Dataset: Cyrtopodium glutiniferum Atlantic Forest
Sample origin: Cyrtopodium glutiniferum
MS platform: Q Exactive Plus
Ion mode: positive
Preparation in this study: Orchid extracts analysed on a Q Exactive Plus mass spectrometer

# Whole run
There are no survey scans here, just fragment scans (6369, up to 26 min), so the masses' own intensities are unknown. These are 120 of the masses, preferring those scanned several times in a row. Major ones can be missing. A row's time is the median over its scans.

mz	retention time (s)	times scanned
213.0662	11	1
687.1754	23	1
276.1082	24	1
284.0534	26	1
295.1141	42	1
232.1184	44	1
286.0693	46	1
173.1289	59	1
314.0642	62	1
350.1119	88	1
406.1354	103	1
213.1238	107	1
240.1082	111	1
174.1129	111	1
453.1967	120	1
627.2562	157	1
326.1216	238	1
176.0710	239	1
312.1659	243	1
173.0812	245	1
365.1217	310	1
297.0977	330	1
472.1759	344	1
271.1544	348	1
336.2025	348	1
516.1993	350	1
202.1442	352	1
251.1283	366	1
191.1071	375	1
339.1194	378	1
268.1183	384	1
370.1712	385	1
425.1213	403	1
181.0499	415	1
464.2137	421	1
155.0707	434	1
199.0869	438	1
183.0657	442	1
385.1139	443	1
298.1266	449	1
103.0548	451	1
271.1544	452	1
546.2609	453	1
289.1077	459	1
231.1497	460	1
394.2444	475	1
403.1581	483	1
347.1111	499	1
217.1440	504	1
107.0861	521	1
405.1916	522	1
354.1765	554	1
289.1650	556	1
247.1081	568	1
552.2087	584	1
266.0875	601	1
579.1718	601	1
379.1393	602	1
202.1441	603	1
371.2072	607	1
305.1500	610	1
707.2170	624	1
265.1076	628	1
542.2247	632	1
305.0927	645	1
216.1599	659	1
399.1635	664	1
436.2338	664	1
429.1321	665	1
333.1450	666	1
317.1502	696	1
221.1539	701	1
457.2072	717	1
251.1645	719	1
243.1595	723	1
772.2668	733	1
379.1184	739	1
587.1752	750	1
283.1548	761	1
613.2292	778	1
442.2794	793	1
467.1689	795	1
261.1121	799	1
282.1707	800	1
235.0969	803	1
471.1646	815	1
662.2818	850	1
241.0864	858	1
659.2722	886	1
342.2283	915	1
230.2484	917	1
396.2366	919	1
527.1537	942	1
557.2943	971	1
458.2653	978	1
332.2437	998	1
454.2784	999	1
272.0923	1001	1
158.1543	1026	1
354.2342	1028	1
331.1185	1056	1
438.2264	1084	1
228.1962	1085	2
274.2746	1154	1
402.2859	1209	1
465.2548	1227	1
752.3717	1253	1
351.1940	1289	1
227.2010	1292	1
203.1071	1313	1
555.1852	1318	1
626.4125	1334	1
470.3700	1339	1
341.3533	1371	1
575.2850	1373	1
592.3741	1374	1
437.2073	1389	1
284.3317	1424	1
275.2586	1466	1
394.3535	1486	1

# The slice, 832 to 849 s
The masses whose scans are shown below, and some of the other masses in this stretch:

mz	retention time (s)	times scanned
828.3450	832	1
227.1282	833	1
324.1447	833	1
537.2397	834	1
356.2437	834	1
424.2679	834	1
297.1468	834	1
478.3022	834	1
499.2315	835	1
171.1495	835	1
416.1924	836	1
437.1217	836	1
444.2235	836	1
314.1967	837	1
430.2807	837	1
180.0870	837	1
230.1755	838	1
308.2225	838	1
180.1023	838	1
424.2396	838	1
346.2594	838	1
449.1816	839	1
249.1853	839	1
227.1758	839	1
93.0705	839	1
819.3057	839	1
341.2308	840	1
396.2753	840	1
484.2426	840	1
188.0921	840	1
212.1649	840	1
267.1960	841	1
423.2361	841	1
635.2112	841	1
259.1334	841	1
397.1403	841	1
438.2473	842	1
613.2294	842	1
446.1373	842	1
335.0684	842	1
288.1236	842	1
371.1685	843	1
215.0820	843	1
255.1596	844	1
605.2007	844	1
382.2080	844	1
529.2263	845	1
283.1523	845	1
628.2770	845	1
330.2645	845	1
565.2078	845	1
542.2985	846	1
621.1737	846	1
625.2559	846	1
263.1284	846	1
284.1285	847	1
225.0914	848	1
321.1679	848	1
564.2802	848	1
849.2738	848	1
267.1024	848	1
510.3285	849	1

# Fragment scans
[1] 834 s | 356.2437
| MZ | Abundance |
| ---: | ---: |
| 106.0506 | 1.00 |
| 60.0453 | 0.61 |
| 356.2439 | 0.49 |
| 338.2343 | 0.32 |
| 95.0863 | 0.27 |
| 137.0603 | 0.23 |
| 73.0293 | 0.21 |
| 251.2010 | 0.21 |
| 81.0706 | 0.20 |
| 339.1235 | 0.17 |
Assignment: Likely formula C19H33NO5 ([M+H]+, ion C19H34NO5+).
Peak formulas, by exact mass:
- m/z 60.0453 C2H6NO+
- m/z 73.0293 C3H5O2+
- m/z 81.0706 C6H9+
- m/z 95.0863 C7H11+
- m/z 106.0506 C3H8NO3+
- m/z 137.0603 C8H9O2+
- m/z 251.2010 C16H27O2+
- m/z 338.2343 C19H32NO4+ (H2O lost)
- m/z 356.2439 C19H34NO5+ precursor

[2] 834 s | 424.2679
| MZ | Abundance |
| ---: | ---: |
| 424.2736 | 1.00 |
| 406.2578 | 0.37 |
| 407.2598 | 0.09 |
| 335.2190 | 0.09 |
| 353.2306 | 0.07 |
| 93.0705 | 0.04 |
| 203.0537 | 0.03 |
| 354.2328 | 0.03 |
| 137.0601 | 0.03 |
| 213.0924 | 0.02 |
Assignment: Precursor loses H2O to 406.2578. Formula candidates: C21H39NNaO6+, score 0.51; C27H38NOS+, score 0.44. Top candidate: [M+Na]+ of C21H39NO6. Under C21H39NNaO6+: assigned ions: 406.2578 C21H37NNaO5+, 213.0924 C14H13O2+, 203.0537 C6H12NaO6+, 137.0601 C8H9O2+, 93.0705 C7H9+. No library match.

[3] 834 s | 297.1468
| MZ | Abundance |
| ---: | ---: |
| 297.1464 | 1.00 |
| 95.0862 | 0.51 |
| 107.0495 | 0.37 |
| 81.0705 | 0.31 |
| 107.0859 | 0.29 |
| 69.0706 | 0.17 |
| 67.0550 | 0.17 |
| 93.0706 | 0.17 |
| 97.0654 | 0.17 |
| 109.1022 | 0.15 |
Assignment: Formula candidates: C12H26O6P+, score 0.62. Top candidate: [M+H]+ of C12H25O6P. Under C12H26O6P+: fragment formulas: 109.1022 C8H13+, 107.0859 C8H11+, 107.0495 C7H7O+, 97.0654 C6H9O+, 95.0862 C7H11+, 93.0706 C7H9+, 81.0705 C6H9+, 69.0706 C5H9+, 67.0550 C5H7+. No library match.

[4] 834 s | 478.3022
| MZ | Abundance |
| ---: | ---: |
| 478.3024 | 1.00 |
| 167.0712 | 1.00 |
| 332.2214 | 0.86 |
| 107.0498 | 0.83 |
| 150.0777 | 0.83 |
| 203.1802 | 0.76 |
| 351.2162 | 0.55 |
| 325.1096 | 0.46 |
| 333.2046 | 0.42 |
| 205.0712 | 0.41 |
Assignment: Ion formula C23H44NO9+; adduct and structure open. A better scan would help confirm this.
Peak formulas, by exact mass:
- m/z 107.0498 C7H7O+
- m/z 150.0777 C5H12NO4+
- m/z 167.0712 C9H11O3+
- m/z 203.1802 C15H23+
- m/z 205.0712 C8H13O6+
- m/z 478.3024 C23H44NO9+ precursor

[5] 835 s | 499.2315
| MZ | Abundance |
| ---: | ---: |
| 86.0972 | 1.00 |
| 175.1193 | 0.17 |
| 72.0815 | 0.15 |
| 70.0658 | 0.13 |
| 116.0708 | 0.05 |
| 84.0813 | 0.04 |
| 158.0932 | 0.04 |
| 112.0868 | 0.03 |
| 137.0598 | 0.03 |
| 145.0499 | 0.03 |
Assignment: By mass alone: 86.0972 C5H12N+, 72.0815 C4H10N+, 70.0658 C4H8N+. Formula: undetermined. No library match.

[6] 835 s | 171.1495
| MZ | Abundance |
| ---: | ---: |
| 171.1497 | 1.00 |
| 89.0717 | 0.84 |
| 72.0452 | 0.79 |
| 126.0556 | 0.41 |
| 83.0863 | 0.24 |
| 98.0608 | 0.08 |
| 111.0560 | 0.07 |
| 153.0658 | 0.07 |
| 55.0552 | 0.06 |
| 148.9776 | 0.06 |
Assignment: Tentatively 3-Cyclohexyl-1,1-dimethylurea, CN(C)C(=O)NC1CCCCC1 or a related isomer (C9H18N2O, [M+H]+).
Peak formulas, by exact mass:
- m/z 55.0552 C4H7+
- m/z 72.0452 C3H6NO+ (C6H13N lost)
- m/z 83.0863 C6H11+ (C3H8N2O lost)
- m/z 89.0717 C3H9N2O+ (C6H10 lost)
- m/z 98.0608 C5H8NO+ (C4H11N lost)
- m/z 171.1497 C9H19N2O+ precursor
Structure candidates for C9H18N2O [M+H]+, most likely first:
- 3-Cyclohexyl-1,1-dimethylurea, CN(C)C(=O)NC1CCCCC1 (25%)
- other (75%)

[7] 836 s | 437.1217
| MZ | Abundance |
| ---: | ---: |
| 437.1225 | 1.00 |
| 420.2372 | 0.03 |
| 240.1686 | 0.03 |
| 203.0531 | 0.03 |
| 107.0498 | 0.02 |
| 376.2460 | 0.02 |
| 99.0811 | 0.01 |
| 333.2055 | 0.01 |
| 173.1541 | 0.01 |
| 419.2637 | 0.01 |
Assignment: Ion formula C19H26KO9+; adduct and structure open. Another ion of the same compound would help confirm this.

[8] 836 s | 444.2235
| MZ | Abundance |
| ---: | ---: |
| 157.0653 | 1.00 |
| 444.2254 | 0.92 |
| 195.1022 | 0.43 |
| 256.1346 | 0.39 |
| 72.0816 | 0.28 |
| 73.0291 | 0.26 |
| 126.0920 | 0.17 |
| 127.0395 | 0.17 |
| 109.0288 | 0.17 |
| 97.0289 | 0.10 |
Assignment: Ion formula probably C21H34NO9+. The call may need more than this one scan.
Peak formulas, by exact mass:
- m/z 73.0291 C3H5O2+
- m/z 97.0289 C5H5O2+
- m/z 109.0288 C6H5O2+
- m/z 127.0395 C6H7O3+
- m/z 157.0653 C11H9O+
- m/z 195.1022 C11H15O3+
- m/z 444.2254 C21H34NO9+ precursor

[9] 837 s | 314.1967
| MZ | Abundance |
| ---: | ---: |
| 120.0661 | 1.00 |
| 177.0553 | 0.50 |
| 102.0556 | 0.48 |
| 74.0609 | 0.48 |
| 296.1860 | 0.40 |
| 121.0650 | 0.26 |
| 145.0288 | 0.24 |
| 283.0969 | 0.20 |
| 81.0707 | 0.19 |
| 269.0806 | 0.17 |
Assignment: Ion formula C16H28NO5+; adduct and structure open.
Peak formulas, by exact mass:
- m/z 74.0609 C3H8NO+
- m/z 81.0707 C6H9+
- m/z 102.0556 C4H8NO2+
- m/z 120.0661 C4H10NO3+
- m/z 121.0650 C8H9O+
- m/z 145.0288 C9H5O2+

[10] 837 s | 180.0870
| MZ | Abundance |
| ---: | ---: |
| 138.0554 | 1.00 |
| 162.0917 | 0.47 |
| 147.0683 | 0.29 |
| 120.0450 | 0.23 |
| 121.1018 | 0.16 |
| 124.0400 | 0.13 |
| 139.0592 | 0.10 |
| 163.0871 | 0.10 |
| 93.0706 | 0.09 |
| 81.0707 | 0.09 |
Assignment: Ion formula C6H14NO5+; adduct and structure open. Another ion of the same compound would help confirm this. Much of the strong signal is not assigned to this ion.

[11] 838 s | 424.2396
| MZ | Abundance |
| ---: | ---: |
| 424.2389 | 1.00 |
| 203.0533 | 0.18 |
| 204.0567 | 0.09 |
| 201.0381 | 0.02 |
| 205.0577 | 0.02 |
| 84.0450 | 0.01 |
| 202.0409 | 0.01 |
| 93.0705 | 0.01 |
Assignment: Likely formula C21H36O7 ([M+Na]+, ion C21H36NaO7+). What was isolated is the M+1 isotope of that ion.

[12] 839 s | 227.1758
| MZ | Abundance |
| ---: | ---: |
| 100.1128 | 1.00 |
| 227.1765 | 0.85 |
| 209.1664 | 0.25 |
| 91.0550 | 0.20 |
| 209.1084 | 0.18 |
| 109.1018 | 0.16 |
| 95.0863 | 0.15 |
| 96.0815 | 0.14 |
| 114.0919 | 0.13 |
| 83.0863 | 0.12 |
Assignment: Ion formula probably C12H23N2O2+. A better scan would help confirm this.
Peak formulas, by exact mass:
- m/z 83.0863 C6H11+
- m/z 91.0550 C7H7+
- m/z 95.0863 C7H11+
- m/z 96.0815 C6H10N+
- m/z 100.1128 C6H14N+
- m/z 109.1018 C8H13+
- m/z 114.0919 C6H12NO+
- m/z 209.1664 C12H21N2O+ (H2O lost)
- m/z 227.1765 C12H23N2O2+ precursor

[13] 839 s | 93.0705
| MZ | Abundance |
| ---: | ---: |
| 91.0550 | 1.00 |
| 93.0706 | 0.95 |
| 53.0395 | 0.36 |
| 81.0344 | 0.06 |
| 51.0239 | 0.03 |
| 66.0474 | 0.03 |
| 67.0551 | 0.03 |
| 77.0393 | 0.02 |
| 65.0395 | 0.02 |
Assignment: By mass alone: 91.0550 C7H7+. Formula: undetermined. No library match.

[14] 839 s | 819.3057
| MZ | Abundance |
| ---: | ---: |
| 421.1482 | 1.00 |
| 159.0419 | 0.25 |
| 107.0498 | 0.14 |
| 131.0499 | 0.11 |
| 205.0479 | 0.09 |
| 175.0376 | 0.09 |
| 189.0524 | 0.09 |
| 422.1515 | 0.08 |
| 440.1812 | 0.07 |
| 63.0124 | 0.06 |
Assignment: Likely formula C19H26O9 ([2M+Na]+, ion C38H52NaO18+). Another ion of the same compound would help confirm this.
Peak formulas, by exact mass:
- m/z 107.0498 C7H7O+
- m/z 131.0499 C9H7O+
- m/z 159.0419 C8H8NaO2+
- m/z 175.0376 C8H8NaO3+
- m/z 189.0524 C9H10NaO3+
- m/z 205.0479 C9H10NaO4+
- m/z 421.1482 C19H26NaO9+

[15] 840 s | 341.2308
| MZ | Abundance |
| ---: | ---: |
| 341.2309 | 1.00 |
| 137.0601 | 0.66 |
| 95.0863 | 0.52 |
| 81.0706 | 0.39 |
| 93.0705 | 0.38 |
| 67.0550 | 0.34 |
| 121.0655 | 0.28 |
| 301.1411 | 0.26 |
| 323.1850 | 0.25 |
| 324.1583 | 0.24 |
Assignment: Ion formula probably C17H34NaO5+.
Peak formulas, by exact mass:
- m/z 67.0550 C5H7+
- m/z 81.0706 C6H9+
- m/z 93.0705 C7H9+
- m/z 95.0863 C7H11+
- m/z 121.0655 C8H9O+
- m/z 137.0601 C8H9O2+
- m/z 341.2309 C17H34NaO5+ precursor

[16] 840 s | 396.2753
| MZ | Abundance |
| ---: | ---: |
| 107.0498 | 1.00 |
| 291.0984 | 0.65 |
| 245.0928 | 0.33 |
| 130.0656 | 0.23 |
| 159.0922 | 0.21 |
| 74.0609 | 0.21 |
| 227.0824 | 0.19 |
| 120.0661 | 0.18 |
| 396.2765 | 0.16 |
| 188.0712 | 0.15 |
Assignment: Likely formula C22H37NO5 ([M+H]+, ion C22H38NO5+).
Peak formulas, by exact mass:
- m/z 74.0609 C3H8NO+
- m/z 107.0498 C7H7O+
- m/z 120.0661 C4H10NO3+
- m/z 130.0656 C9H8N+
- m/z 188.0712 C11H10NO2+
- m/z 396.2765 C22H38NO5+ precursor

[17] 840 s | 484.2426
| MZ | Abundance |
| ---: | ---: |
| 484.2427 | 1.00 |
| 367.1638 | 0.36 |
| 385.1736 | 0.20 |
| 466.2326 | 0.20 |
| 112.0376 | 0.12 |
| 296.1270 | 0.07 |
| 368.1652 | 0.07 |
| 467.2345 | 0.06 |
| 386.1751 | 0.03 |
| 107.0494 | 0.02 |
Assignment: Ion formula probably C24H35N3NaO6+.
Peak formulas, by exact mass:
- m/z 107.0494 C7H7O+
- m/z 112.0376 C3H7NNaO2+
- m/z 296.1270 C16H19NNaO3+
- m/z 367.1638 C19H24N2NaO4+
- m/z 466.2326 C24H33N3NaO5+ (H2O lost)
- m/z 484.2427 C24H35N3NaO6+ precursor

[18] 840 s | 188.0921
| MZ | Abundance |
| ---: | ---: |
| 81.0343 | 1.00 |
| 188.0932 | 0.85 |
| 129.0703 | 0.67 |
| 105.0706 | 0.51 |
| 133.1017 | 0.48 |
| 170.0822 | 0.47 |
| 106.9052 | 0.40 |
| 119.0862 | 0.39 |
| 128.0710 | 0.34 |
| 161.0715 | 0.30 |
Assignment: Ion formula C8H14NO4+; adduct and structure open.

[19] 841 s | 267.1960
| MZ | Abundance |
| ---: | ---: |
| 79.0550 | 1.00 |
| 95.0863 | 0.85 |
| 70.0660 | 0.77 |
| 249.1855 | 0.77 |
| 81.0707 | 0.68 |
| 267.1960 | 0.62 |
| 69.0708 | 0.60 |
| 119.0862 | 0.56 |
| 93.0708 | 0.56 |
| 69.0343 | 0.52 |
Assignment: Precursor loses H2O to 249.1855. By mass alone: 119.0862 C9H11+, 95.0863 C7H11+, 93.0708 C7H9+, 81.0707 C6H9+, 79.0550 C6H7+, 69.0343 C4H5O+. Formula: undetermined. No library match.

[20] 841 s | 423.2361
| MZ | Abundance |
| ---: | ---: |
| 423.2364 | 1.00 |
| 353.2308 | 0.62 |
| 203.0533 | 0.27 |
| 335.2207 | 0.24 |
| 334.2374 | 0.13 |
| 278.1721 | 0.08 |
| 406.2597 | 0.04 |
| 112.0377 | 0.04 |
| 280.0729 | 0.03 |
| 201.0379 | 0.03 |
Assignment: Ion formula probably C21H36NaO7+.
Peak formulas, by exact mass:
- m/z 201.0379 C6H10NaO6+
- m/z 203.0533 C6H12NaO6+
- m/z 335.2207 C18H32NaO4+ (C3H4O3 lost)
- m/z 353.2308 C18H34NaO5+ (C3H2O2 lost)
- m/z 423.2364 C21H36NaO7+ precursor

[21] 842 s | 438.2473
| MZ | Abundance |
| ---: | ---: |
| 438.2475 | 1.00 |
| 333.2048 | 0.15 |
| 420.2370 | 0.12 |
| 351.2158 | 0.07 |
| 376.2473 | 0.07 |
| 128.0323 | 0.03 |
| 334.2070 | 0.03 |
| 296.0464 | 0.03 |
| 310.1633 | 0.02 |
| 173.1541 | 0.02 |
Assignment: Likely formula C21H37NO7 ([M+Na]+, ion C21H37NNaO7+).
Peak formulas, by exact mass:
- m/z 128.0323 C3H7NNaO3+
- m/z 173.1541 C10H21O2+
- m/z 310.1633 C14H25NNaO5+
- m/z 333.2048 C18H30NaO4+
- m/z 351.2158 C18H32NaO5+ (C3H5NO2 lost)
- m/z 376.2473 C20H35NNaO4+ (CH2O3 lost)
- m/z 420.2370 C21H35NNaO6+ (H2O lost)
- m/z 438.2475 C21H37NNaO7+ precursor

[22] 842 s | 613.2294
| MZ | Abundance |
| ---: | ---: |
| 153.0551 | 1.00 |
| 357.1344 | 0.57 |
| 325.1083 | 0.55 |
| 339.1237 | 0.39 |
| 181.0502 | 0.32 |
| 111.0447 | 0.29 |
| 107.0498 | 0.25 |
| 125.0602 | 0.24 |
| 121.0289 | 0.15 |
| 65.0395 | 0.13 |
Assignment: Likely formula C32H36O12 ([M+H]+, ion C32H37O12+).
Peak formulas, by exact mass:
- m/z 65.0395 C5H5+
- m/z 107.0498 C7H7O+
- m/z 111.0447 C6H7O2+
- m/z 121.0289 C7H5O2+
- m/z 125.0602 C7H9O2+
- m/z 153.0551 C8H9O3+
- m/z 181.0502 C9H9O4+
- m/z 325.1083 C19H17O5+
- m/z 339.1237 C20H19O5+
- m/z 357.1344 C20H21O6+
Structure candidates for C32H36O12 [M+H]+, most likely first:
- COc1cc(C(=O)C(CO)Oc2c(OC)cc(C3Oc4c(OC)cc(C=CCO)cc4C3CO)cc2OC)cc(OC)c1O (in silico) (15%)
- other (85%)

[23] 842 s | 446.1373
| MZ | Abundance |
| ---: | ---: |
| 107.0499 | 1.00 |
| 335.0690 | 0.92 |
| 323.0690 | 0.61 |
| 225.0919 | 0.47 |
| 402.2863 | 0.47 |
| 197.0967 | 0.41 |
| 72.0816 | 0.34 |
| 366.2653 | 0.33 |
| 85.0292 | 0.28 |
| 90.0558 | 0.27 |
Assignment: By mass alone: 107.0499 C7H7O+, 90.0558 C3H8NO2+, 85.0292 C4H5O2+, 72.0816 C4H10N+. Formula candidates: C22H25NO7P+, score 0.26. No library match.

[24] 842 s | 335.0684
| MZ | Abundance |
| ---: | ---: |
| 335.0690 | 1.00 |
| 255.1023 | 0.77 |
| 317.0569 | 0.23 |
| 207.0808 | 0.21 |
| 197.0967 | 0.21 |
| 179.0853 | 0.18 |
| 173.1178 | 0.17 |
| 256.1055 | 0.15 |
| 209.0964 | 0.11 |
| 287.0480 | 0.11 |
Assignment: Precursor loses HPO3 to 255.1023. Formula: undetermined. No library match.

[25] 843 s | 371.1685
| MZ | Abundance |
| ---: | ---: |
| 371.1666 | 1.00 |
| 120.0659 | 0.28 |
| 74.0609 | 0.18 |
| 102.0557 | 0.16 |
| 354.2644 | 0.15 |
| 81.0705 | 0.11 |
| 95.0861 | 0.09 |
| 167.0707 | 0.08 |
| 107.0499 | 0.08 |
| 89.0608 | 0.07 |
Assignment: By mass alone: 120.0659 C4H10NO3+, 107.0499 C7H7O+, 102.0557 C4H8NO2+, 95.0861 C7H11+, 81.0705 C6H9+, 74.0609 C3H8NO+. Formula: undetermined. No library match.

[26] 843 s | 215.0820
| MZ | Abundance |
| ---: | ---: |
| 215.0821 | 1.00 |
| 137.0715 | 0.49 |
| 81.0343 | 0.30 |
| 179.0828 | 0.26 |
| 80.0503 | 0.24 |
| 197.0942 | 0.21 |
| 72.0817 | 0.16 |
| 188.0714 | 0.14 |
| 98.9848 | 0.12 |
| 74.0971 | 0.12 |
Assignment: Ion formula C12H11N2O2+; adduct and structure open.

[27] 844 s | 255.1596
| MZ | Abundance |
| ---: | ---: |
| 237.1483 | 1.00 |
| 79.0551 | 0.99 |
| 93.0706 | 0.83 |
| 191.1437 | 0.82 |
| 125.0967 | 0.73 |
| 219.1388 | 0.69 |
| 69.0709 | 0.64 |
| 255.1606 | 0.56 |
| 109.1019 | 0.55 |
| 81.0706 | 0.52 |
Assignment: Ion formula C14H23O4+; adduct and structure open.
Peak formulas, by exact mass:
- m/z 69.0709 C5H9+
- m/z 79.0551 C6H7+
- m/z 81.0706 C6H9+
- m/z 93.0706 C7H9+
- m/z 109.1019 C8H13+
- m/z 125.0967 C8H13O+
- m/z 191.1437 C13H19O+ (CH2O2 + H2O lost)
- m/z 219.1388 C14H19O2+ (2 H2O lost)
- m/z 255.1606 C14H23O4+ precursor

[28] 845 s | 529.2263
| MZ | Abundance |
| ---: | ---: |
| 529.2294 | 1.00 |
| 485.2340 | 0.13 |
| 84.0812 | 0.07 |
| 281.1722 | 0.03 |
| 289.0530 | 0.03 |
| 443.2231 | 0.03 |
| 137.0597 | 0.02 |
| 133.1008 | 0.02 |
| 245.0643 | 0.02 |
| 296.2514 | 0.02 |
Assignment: By mass alone: 84.0812 C5H10N+. Formula: undetermined. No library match.

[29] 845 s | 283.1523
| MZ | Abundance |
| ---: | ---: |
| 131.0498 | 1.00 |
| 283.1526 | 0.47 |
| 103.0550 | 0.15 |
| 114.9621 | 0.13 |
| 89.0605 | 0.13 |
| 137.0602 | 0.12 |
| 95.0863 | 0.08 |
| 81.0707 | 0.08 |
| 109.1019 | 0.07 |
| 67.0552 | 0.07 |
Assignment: Ion formula probably C13H24NaO5+. The call may need more than this one scan.
Peak formulas, by exact mass:
- m/z 67.0552 C5H7+
- m/z 81.0707 C6H9+
- m/z 89.0605 C4H9O2+
- m/z 95.0863 C7H11+
- m/z 103.0550 C8H7+
- m/z 109.1019 C8H13+
- m/z 131.0498 C9H7O+
- m/z 137.0602 C8H9O2+
- m/z 283.1526 C13H24NaO5+ precursor

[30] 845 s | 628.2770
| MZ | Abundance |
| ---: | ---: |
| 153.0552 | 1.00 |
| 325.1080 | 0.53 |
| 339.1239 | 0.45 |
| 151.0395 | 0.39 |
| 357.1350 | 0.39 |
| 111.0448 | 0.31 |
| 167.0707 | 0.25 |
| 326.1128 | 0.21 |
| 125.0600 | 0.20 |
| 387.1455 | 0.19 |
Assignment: By mass alone: 153.0552 C8H9O3+, 151.0395 C8H7O3+, 125.0600 C7H9O2+, 111.0448 C6H7O2+. Formula: undetermined. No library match.

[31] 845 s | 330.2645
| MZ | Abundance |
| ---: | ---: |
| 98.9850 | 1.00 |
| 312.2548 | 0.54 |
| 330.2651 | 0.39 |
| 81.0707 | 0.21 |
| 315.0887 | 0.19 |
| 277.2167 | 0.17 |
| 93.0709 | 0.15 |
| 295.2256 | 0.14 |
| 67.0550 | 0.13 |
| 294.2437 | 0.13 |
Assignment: Ion formula C18H36NO4+; adduct and structure open.
Peak formulas, by exact mass:
- m/z 67.0550 C5H7+
- m/z 81.0707 C6H9+
- m/z 93.0709 C7H9+
- m/z 277.2167 C18H29O2+ (2 H2O + NH3 lost)
- m/z 294.2437 C18H32NO2+ (2 H2O lost)
- m/z 312.2548 C18H34NO3+ (H2O lost)
- m/z 330.2651 C18H36NO4+ precursor

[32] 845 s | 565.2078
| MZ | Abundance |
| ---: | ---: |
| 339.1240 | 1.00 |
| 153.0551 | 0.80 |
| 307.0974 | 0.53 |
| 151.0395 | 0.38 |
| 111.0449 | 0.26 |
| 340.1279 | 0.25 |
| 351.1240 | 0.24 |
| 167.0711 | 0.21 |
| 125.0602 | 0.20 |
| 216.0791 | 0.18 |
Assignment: Ion formula probably C31H33O10+.
Peak formulas, by exact mass:
- m/z 111.0449 C6H7O2+
- m/z 125.0602 C7H9O2+
- m/z 151.0395 C8H7O3+
- m/z 153.0551 C8H9O3+
- m/z 167.0711 C9H11O3+
- m/z 216.0791 C13H12O3+•
- m/z 307.0974 C19H15O4+
- m/z 339.1240 C20H19O5+
- m/z 351.1240 C21H19O5+

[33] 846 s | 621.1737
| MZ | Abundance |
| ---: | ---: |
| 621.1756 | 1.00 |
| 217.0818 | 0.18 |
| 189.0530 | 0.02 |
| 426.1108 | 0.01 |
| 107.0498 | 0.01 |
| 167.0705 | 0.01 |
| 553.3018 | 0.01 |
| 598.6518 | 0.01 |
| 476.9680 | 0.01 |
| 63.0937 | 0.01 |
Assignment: Ion formula probably C31H34KO11+. Another ion of the same compound would help confirm this.

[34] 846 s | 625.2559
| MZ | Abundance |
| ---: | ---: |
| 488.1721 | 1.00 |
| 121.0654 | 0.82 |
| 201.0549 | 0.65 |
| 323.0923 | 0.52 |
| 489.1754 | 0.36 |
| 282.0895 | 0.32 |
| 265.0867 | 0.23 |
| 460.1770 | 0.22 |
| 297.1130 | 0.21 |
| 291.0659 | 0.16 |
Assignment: Tentatively Cannabisin D, COc1cc(C2c3cc(O)c(OC)cc3C=C(C(=O)NCCc3ccc(O)cc3)C2C(=O)NCCc2ccc(O)cc2)ccc1O or a related isomer (C36H36N2O8, [M+H]+).
Peak formulas, by exact mass:
- m/z 121.0654 C8H9O+
- m/z 201.0549 C12H9O3+
- m/z 265.0867 C17H13O3+
- m/z 282.0895 C17H14O4+•
- m/z 291.0659 C18H11O4+
- m/z 297.1130 C18H17O4+
- m/z 323.0923 C19H15O5+
- m/z 460.1770 C27H26NO6+
- m/z 488.1721 C28H26NO7+
Structure candidates for C36H36N2O8 [M+H]+, most likely first:
- Cannabisin D, COc1cc(C2c3cc(O)c(OC)cc3C=C(C(=O)NCCc3ccc(O)cc3)C2C(=O)NCCc2ccc(O)cc2)ccc1O (32%)
- COc1cc(C2c3cc(O)c(OC)cc3C(=CC(=O)NCCc3ccc(O)cc3)C2C(=O)NCCc2ccc(O)cc2)ccc1O (8%)
- Grossamide or its isomer, COc1cc(C2Oc3c(OC)cc(C=CC(=O)NCCc4ccc(O)cc4)cc3C2C(=O)NCCc2ccc(O)cc2)ccc1O (6%)
- Heliotropamide, COc1cc(C=C2C(=O)N(CCc3ccc(O)cc3)C(c3ccc(O)c(OC)c3)C2C(=O)NCCc2ccc(O)cc2)ccc1O (3%)
- COc1cc(C=C(C(=O)NCCc2ccc(O)cc2)C(=Cc2ccc(O)c(OC)c2)C(=O)NCCc2ccc(O)cc2)ccc1O (3%)
- other (48%)

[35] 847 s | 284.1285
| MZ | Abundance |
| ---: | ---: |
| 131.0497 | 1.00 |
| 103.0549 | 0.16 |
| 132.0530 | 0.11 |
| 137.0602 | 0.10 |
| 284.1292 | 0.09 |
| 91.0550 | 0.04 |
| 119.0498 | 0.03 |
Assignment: Ion formula C17H18NO3+; adduct and structure open.
Peak formulas, by exact mass:
- m/z 91.0550 C7H7+
- m/z 103.0549 C8H7+
- m/z 131.0497 C9H7O+
- m/z 137.0602 C8H9O2+
- m/z 284.1292 C17H18NO3+ precursor

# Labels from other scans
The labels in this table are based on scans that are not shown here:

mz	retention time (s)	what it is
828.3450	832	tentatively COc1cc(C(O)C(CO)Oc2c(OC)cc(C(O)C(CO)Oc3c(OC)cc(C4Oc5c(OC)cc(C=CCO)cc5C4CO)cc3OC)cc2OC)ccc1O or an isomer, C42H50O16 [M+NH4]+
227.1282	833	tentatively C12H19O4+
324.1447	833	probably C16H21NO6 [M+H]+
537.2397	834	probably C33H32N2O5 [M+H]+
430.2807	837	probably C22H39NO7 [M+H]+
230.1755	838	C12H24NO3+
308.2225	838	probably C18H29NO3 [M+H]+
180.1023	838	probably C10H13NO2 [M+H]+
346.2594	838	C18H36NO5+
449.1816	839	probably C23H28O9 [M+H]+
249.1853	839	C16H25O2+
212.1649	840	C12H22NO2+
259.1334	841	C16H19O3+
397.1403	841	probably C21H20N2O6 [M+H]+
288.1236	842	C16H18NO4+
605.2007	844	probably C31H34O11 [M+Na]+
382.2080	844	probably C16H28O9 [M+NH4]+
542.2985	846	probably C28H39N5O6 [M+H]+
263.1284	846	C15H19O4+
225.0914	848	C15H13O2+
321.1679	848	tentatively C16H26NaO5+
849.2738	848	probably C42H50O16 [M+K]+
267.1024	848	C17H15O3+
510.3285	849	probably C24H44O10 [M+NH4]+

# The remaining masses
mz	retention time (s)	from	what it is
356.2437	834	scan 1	probably C19H33NO5 [M+H]+
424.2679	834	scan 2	unassigned
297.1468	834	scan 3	unassigned
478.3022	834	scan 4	probably C23H44NO9+
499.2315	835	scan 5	unassigned
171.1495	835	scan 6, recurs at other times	tentatively 3-Cyclohexyl-1,1-dimethylurea or an isomer, C9H18N2O [M+H]+ (perhaps background, or a peak's tail)
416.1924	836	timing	probably [M+NH4]+ of the molecule that gives 819.3057 (C19H26O9)
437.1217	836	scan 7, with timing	probably [M+K]+ of the molecule that gives 819.3057 (C19H26O9)
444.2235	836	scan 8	tentatively C21H34NO9+
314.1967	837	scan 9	C16H28NO5+
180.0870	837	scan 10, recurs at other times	probably C6H14NO5+ (the spectrum may be mixed) (perhaps background, or a peak's tail)
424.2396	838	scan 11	perhaps an isotope peak of C21H36NaO7+
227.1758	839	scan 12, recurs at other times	tentatively C12H23N2O2+ (perhaps background, or a peak's tail)
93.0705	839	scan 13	unassigned
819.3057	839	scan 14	probably C19H26O9 [2M+Na]+
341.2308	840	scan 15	tentatively C17H34NaO5+
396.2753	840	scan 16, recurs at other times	probably C22H37NO5 [M+H]+ (perhaps background, or a peak's tail)
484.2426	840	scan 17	tentatively C24H35N3NaO6+
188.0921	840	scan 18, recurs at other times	probably C8H14NO4+ (perhaps background, or a peak's tail)
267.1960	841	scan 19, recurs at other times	unassigned (perhaps background, or a peak's tail)
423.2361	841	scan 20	tentatively C21H36NaO7+
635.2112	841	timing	probably [M+Na]+ of the molecule that gives 613.2294 (C32H36O12)
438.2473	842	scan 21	probably C21H37NO7 [M+Na]+
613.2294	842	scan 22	probably C32H36O12 [M+H]+
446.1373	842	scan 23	unassigned
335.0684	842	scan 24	unassigned
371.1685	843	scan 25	unassigned
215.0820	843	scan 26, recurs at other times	probably C12H11N2O2+ (perhaps background, or a peak's tail)
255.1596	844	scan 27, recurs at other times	C14H23O4+ (perhaps background, or a peak's tail)
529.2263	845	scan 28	unassigned
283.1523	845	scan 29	tentatively C13H24NaO5+
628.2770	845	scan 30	unassigned
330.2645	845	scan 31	C18H36NO4+
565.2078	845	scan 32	tentatively C31H33O10+
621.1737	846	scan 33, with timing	probably [M+K]+ of the molecule that gives 605.2007 (C31H34O11)
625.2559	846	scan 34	tentatively Cannabisin D or an isomer, C36H36N2O8 [M+H]+
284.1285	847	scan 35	C17H18NO3+
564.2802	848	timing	probably [M+Na]+ of the molecule that gives 542.2985 (C28H39N5O6)

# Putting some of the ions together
- At 839 s, 3 masses probably come from one molecule, C19H26O9: 819.3057 [2M+Na]+, 416.1924 [M+NH4]+ and 437.1217 [M+K]+.
- At 842 s, 2 masses probably come from one molecule, C32H36O12: 613.2294 [M+H]+ and 635.2112 [M+Na]+.
- At 844 s, 2 masses probably come from one molecule, C31H34O11: 605.2007 [M+Na]+ and 621.1737 [M+K]+.
- At 846 s, 2 masses probably come from one molecule, C28H39N5O6: 542.2985 [M+H]+ and 564.2802 [M+Na]+.